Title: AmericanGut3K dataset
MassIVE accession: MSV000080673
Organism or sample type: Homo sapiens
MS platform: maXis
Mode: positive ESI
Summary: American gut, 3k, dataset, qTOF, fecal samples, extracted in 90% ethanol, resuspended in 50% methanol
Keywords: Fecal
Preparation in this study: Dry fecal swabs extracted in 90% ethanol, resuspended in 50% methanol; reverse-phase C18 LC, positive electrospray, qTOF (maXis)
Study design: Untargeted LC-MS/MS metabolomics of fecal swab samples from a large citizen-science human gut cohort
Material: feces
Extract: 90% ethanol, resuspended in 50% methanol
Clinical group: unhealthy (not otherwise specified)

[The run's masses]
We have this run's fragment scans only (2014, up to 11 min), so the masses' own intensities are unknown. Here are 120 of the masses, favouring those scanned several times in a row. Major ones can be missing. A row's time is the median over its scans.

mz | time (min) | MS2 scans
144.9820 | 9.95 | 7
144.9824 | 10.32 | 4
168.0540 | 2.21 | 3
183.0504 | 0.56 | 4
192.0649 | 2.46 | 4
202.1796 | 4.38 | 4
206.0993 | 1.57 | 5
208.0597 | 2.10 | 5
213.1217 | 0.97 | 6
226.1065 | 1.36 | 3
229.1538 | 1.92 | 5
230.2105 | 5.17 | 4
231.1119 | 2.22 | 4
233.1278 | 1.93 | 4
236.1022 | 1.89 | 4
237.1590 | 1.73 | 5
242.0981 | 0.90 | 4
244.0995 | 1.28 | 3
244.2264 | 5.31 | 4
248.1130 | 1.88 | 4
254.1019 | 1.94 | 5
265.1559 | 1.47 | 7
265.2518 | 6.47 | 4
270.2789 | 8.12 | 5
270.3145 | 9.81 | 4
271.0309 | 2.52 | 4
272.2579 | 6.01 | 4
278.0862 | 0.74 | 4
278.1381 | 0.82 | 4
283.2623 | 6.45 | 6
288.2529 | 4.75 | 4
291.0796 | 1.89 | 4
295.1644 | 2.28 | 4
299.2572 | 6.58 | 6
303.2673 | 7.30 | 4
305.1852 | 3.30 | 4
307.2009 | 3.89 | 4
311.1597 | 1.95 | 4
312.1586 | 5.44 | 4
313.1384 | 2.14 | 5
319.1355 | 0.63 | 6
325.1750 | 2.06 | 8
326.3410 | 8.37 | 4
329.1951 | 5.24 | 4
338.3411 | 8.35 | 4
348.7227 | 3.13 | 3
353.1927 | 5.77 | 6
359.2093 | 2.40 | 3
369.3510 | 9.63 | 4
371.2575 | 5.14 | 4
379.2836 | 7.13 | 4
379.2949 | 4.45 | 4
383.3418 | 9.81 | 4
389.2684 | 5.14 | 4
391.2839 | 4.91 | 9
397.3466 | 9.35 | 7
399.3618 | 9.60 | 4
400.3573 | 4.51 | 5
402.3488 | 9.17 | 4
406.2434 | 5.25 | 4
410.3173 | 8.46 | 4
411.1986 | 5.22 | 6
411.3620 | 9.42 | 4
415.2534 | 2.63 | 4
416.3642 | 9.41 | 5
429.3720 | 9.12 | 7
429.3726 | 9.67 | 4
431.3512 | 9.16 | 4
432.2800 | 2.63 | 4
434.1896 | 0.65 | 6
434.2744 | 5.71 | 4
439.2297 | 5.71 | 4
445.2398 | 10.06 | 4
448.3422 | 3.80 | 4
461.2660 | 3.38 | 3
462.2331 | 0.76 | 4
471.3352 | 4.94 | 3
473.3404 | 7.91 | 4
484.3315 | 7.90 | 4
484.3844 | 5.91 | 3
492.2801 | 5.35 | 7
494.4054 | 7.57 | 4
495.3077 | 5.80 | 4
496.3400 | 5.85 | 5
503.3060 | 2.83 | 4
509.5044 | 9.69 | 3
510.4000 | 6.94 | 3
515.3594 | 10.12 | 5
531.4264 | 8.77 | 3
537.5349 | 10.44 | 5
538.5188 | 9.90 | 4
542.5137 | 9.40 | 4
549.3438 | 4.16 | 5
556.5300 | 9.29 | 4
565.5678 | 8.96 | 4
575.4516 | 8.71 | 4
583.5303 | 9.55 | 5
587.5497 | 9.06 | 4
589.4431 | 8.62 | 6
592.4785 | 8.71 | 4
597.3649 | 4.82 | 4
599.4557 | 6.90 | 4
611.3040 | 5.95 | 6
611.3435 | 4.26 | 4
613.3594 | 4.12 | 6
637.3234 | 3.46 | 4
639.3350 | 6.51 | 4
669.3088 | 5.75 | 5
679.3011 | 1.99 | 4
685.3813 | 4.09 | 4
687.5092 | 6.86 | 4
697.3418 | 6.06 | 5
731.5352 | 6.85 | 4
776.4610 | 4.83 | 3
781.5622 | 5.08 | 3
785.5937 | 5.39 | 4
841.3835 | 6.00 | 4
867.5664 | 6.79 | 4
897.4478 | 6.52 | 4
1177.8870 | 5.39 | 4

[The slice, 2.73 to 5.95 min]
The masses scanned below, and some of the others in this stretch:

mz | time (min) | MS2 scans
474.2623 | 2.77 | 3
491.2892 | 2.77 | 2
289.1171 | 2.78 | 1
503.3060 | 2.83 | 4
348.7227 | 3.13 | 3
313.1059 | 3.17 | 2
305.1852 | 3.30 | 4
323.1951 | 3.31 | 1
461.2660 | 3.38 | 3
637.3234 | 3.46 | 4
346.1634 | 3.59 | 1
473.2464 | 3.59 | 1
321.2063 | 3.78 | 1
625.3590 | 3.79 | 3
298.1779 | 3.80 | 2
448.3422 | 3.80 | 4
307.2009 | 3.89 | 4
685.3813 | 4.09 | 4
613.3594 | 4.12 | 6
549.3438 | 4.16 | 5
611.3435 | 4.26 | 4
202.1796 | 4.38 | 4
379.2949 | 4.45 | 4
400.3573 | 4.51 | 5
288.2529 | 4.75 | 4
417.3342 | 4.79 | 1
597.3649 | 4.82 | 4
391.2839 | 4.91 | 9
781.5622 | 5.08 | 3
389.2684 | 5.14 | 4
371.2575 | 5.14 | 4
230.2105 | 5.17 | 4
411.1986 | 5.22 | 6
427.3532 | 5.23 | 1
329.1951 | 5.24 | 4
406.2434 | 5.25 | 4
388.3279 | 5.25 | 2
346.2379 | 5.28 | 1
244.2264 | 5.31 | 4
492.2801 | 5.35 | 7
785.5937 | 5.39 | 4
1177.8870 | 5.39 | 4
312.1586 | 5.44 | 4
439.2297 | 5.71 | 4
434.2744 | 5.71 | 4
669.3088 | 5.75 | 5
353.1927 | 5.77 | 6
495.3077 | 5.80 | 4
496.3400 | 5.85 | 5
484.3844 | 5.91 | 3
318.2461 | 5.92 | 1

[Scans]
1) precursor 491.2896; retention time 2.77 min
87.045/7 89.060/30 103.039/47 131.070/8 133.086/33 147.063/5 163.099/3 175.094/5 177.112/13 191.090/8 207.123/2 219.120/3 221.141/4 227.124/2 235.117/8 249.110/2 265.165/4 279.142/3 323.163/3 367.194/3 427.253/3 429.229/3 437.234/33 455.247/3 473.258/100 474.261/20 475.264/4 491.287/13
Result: Tentative composition C28H44O5P+. This spectrum alone may not be enough to confirm it.

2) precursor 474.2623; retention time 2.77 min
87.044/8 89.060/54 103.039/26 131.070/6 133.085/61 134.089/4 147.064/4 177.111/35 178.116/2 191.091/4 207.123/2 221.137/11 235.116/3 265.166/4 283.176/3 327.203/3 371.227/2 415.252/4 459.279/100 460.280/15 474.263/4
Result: Small ions: 103.039 C4H7O3+, 89.060 C4H9O2+, 87.044 C4H7O2+.

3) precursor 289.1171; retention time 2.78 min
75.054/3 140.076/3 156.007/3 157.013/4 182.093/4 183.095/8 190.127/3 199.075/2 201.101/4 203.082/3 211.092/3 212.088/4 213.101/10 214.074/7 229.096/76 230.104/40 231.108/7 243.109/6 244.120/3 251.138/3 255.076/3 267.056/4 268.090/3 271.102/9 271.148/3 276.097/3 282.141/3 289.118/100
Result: Ion C15H17N2O4+, likely [M+H]+ of C15H16N2O4; structure open. A better scan would help confirm this. Estimated probability 0.79.
Annotated peaks: 289.118 = C15H17N2O4+ precursor; 229.096 = C13H13N2O2+ (loss of C2H4O2); 213.101 = C13H13N2O+ (loss of C2H4O3); 201.101 = C12H13N2O+ (loss of C3H4O3)
Possible structures for C15H16N2O4 [M+H]+ (probability): Apaziquone, Cn1c(C=CCO)c(CO)c2c1C(=O)C=C(N1CC1)C2=O, p=33%; not listed, p=67%

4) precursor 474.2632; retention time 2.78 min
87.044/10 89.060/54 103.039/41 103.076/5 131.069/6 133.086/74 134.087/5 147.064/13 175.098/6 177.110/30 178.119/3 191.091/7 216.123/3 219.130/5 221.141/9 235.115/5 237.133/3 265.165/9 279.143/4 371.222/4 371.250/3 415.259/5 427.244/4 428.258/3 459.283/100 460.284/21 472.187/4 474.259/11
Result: Small ions: 133.086 C6H13O3+, 103.039 C4H7O3+, 89.060 C4H9O2+, 87.044 C4H7O2+.

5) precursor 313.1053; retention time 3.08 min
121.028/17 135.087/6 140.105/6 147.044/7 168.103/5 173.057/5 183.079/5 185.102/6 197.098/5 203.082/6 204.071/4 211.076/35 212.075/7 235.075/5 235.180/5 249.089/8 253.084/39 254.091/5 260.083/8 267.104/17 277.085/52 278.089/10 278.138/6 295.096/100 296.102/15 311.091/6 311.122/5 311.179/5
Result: Ion C18H17O5+, likely [M+H]+ of C18H16O5; structure open. Estimated probability 0.93.
Annotated peaks: 295.096 = C18H15O4+ (loss of H2O); 277.085 = C18H13O3+ (loss of 2 H2O); 253.084 = C16H13O3+ (loss of C2H4O2); 249.089 = C17H13O2+ (loss of CH2O2 + H2O); 235.075 = C16H11O2+ (loss of C2H6O3); 211.076 = C14H11O2+; 183.079 = C13H11O+; 147.044 = C9H7O2+; 121.028 = C7H5O2+

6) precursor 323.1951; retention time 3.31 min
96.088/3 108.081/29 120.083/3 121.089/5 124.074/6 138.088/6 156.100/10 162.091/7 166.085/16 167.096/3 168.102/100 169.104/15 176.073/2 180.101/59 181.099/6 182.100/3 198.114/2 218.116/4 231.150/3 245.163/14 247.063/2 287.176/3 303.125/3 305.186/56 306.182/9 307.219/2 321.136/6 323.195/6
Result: Tentative composition C17H27N2O4+. Estimated probability 0.64.
Annotated peaks: 323.195 = C17H27N2O4+ precursor; 305.186 = C17H25N2O3+ (loss of H2O); 245.163 = C15H21N2O+ (loss of C2H6O3); 180.101 = C10H14NO2+; 168.102 = C9H14NO2+; 166.085 = C9H12NO2+; 162.091 = C10H12NO+; 156.100 = C8H14NO2+; 108.081 = C7H10N+

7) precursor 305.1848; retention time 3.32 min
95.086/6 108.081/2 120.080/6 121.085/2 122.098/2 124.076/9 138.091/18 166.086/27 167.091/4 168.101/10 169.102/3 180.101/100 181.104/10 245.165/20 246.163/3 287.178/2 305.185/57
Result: Composition C17H25N2O3+; not identified further. Estimated probability 0.98.
Annotated peaks: 305.185 = C17H25N2O3+ precursor; 245.165 = C15H21N2O+ (loss of C2H4O2); 180.101 = C10H14NO2+; 168.101 = C9H14NO2+; 166.086 = C9H12NO2+; 138.091 = C8H12NO+; 124.076 = C7H10NO+; 120.080 = C8H10N+; 95.086 = C7H11+

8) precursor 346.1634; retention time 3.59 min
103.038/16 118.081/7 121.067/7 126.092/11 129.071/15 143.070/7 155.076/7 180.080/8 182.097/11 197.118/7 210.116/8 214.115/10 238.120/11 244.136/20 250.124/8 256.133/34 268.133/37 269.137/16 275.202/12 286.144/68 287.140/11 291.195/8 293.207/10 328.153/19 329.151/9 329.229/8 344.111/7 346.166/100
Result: Tentative composition C19H24NO5+. Estimated probability 0.83.
Annotated peaks: 346.166 = C19H24NO5+ precursor; 328.153 = C19H22NO4+ (loss of H2O); 286.144 = C17H20NO3+ (loss of C2H4O2); 268.133 = C17H18NO2+ (loss of C2H6O3); 256.133 = C16H18NO2+ (loss of C3H6O3); 238.120 = C16H16NO+; 197.118 = C11H17O3+; 182.097 = C13H12N+; 180.080 = C13H10N+; 143.070 = C7H11O3+; 126.092 = C7H12NO+; 103.038 = C4H7O3+
Possible structures (probability): CC(=O)OCC12CCC(C)=CC1OC1C3(O)N=C(C)OC3C2(C)C12CO2 as [M+H-H2O]+, p=20%; CC(=O)Oc1ccc2c3c1OC1C(O)CCC4(O)C(C2)N(C)CCC314 as [M+H]+, p=4%; not listed, p=76%

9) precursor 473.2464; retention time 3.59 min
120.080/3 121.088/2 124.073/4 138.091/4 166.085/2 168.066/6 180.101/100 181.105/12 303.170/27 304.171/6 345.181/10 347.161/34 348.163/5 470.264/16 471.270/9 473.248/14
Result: Tentative formulas, best first: C26H37N2O4S+, score 0.11.

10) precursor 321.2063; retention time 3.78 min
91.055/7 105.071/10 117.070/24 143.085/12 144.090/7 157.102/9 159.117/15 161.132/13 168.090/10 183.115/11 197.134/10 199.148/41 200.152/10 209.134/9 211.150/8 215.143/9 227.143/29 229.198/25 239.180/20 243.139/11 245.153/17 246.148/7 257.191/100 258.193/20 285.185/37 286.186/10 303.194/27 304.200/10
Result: Ion C19H29O4+, likely [M+H]+ of C19H28O4; structure open. Estimated probability 0.90.
Annotated peaks: 303.194 = C19H27O3+ (loss of H2O); 285.185 = C19H25O2+ (loss of 2 H2O); 257.191 = C18H25O+ (loss of CH2O2 + H2O); 245.153 = C16H21O2+ (loss of C3H8O2); 239.180 = C18H23+; 227.143 = C16H19O+; 215.143 = C15H19O+; 199.148 = C15H19+; 161.132 = C12H17+; 159.117 = C12H15+; 143.085 = C11H11+; 117.070 = C9H9+

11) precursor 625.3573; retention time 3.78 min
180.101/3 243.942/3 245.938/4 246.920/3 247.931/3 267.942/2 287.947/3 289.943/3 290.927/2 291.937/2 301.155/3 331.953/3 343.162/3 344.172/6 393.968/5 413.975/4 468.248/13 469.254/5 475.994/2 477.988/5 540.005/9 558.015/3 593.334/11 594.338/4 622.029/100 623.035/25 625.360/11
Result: Tentative composition C34H49N4O7+. A better scan would help confirm this. Some main peaks are unassigned, so the spectrum may be mixed.

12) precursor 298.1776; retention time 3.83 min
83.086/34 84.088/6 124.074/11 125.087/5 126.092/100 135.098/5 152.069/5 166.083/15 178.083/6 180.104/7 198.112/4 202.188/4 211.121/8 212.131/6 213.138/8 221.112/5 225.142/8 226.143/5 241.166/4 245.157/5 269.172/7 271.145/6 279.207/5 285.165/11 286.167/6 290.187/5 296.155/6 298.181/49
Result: Small ions: 126.092 C7H12NO+, 83.086 C6H11+.

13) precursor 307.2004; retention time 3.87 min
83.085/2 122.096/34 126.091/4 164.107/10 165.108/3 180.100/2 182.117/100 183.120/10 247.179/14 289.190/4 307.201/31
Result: Tentative composition C17H27N2O3+. Estimated probability 0.51.
Annotated peaks: 307.201 = C17H27N2O3+ precursor; 247.179 = C15H23N2O+ (loss of C2H4O2); 182.117 = C10H16NO2+; 164.107 = C10H14NO+; 126.091 = C7H12NO+; 122.096 = C8H12N+

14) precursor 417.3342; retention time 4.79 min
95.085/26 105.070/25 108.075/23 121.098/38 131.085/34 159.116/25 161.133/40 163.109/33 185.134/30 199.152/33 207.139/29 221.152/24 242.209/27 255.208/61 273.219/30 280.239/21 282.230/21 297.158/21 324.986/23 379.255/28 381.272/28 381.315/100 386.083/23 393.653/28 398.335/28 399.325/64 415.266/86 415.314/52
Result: Ion C27H45O3+, likely [M+H]+ of C27H44O3; structure open.

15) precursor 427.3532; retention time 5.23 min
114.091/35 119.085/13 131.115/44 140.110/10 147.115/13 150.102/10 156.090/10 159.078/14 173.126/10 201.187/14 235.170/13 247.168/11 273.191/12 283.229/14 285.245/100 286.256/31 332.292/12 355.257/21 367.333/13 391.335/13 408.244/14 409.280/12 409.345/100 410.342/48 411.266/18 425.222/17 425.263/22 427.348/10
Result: Mass differences fit C2H4O2 to 367.333. Small ions: 119.085 C9H11+.

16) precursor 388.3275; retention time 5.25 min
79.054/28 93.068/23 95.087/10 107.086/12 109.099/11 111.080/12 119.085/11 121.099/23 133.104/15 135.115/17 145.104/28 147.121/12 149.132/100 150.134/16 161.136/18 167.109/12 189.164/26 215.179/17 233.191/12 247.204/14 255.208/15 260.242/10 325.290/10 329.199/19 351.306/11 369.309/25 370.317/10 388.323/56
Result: Small ions: 149.132 C11H17+, 107.086 C8H11+, 79.054 C6H7+.

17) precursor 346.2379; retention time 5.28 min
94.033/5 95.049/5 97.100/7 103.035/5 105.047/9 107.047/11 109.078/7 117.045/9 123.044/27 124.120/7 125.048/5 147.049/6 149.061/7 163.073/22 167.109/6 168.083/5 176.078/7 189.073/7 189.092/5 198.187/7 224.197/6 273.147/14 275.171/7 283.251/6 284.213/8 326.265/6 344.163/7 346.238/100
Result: Tentative composition C21H32NO3+.

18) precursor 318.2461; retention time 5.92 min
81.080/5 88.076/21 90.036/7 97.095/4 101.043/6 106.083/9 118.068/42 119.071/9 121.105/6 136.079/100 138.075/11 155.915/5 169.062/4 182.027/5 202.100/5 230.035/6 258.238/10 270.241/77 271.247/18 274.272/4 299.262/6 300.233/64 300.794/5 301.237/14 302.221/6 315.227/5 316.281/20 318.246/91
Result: Tentative composition C17H36NO2S+. Estimated probability 0.59.
Annotated peaks: 318.246 = C17H36NO2S+ precursor; 300.233 = C17H34NOS+ (loss of H2O); 274.272 = C16H36NO2+ (loss of CS); 270.241 = C16H32NO2+ (loss of CH4S); 136.079 = C5H14NOS+; 118.068 = C5H12NS+; 90.036 = C3H8NS+; 88.076 = C4H10NO+
Possible structures for C17H35NO2S [M+H]+ (probability): N-(1-hydroxy-4-methylsulfanylbutan-2-yl)dodecanamide, CCCCCCCCCCCC(=O)NC(CO)CCSC, p=7%; N-(2-hydroxy-3-methylsulfanylpropyl)tridecanamide, CCCCCCCCCCCCC(=O)NCC(O)CSC, p=6%; not listed, p=87%

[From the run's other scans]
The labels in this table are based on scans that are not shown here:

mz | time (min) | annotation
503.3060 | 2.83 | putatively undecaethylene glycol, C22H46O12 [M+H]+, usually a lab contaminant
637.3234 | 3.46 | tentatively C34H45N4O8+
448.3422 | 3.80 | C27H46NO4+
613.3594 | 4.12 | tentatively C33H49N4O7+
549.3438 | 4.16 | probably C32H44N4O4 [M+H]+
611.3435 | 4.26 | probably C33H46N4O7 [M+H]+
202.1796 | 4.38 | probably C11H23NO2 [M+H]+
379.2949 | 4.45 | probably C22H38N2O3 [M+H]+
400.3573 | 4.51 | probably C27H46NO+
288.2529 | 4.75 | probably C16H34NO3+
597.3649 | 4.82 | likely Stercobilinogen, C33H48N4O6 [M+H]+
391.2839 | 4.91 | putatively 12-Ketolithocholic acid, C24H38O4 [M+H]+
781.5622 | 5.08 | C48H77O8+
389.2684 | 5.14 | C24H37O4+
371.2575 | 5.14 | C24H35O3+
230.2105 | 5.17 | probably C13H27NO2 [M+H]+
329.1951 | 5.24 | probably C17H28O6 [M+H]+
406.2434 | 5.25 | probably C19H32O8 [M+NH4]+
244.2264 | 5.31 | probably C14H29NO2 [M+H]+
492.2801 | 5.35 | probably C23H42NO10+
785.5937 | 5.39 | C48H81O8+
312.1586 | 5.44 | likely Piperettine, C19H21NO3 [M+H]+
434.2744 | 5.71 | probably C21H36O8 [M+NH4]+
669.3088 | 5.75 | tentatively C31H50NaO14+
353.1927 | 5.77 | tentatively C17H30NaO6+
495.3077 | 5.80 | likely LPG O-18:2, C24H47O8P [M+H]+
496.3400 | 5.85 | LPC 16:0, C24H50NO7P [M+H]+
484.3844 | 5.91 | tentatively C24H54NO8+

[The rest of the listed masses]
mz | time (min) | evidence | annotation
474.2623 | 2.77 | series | probably an ethoxylated polymer, in a series 44.026 Da apart in neutral mass
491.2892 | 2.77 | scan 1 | tentatively C28H44O5P+, in a PEG-type series, so probably a contaminant
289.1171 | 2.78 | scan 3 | probably C15H16N2O4 [M+H]+
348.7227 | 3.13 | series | probably an ethoxylated polymer, in a series 44.026 Da apart in neutral mass
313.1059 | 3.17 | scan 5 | probably C18H16O5 [M+H]+
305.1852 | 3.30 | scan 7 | C17H25N2O3+
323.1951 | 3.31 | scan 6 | tentatively C17H27N2O4+
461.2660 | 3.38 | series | probably an ethoxylated polymer, in a series 44.026 Da apart in neutral mass
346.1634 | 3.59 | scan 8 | tentatively C19H24NO5+
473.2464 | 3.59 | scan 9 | unlabelled
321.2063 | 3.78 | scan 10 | probably C19H28O4 [M+H]+
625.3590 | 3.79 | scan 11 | tentatively C34H49N4O7+ (the spectrum may be mixed)
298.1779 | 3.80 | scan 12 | unlabelled
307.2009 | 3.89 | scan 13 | tentatively C17H27N2O3+
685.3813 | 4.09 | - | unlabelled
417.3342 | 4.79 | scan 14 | probably C27H44O3 [M+H]+
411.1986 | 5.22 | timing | probably [M+Na]+ of the molecule that gives 406.2434 (C19H32O8)
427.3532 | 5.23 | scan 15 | unlabelled
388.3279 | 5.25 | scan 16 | unlabelled
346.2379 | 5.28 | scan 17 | tentatively C21H32NO3+
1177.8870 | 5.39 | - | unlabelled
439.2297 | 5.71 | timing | probably [M+Na]+ of the molecule that gives 434.2744 (C21H36O8)
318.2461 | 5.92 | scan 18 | tentatively C17H36NO2S+

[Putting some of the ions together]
- At 5.25 min, 2 masses probably come from one molecule, C19H32O8: 406.2434 [M+NH4]+ and 411.1986 [M+Na]+.
- At 5.71 min, 2 masses probably come from one molecule, C21H36O8: 434.2744 [M+NH4]+ and 439.2297 [M+Na]+.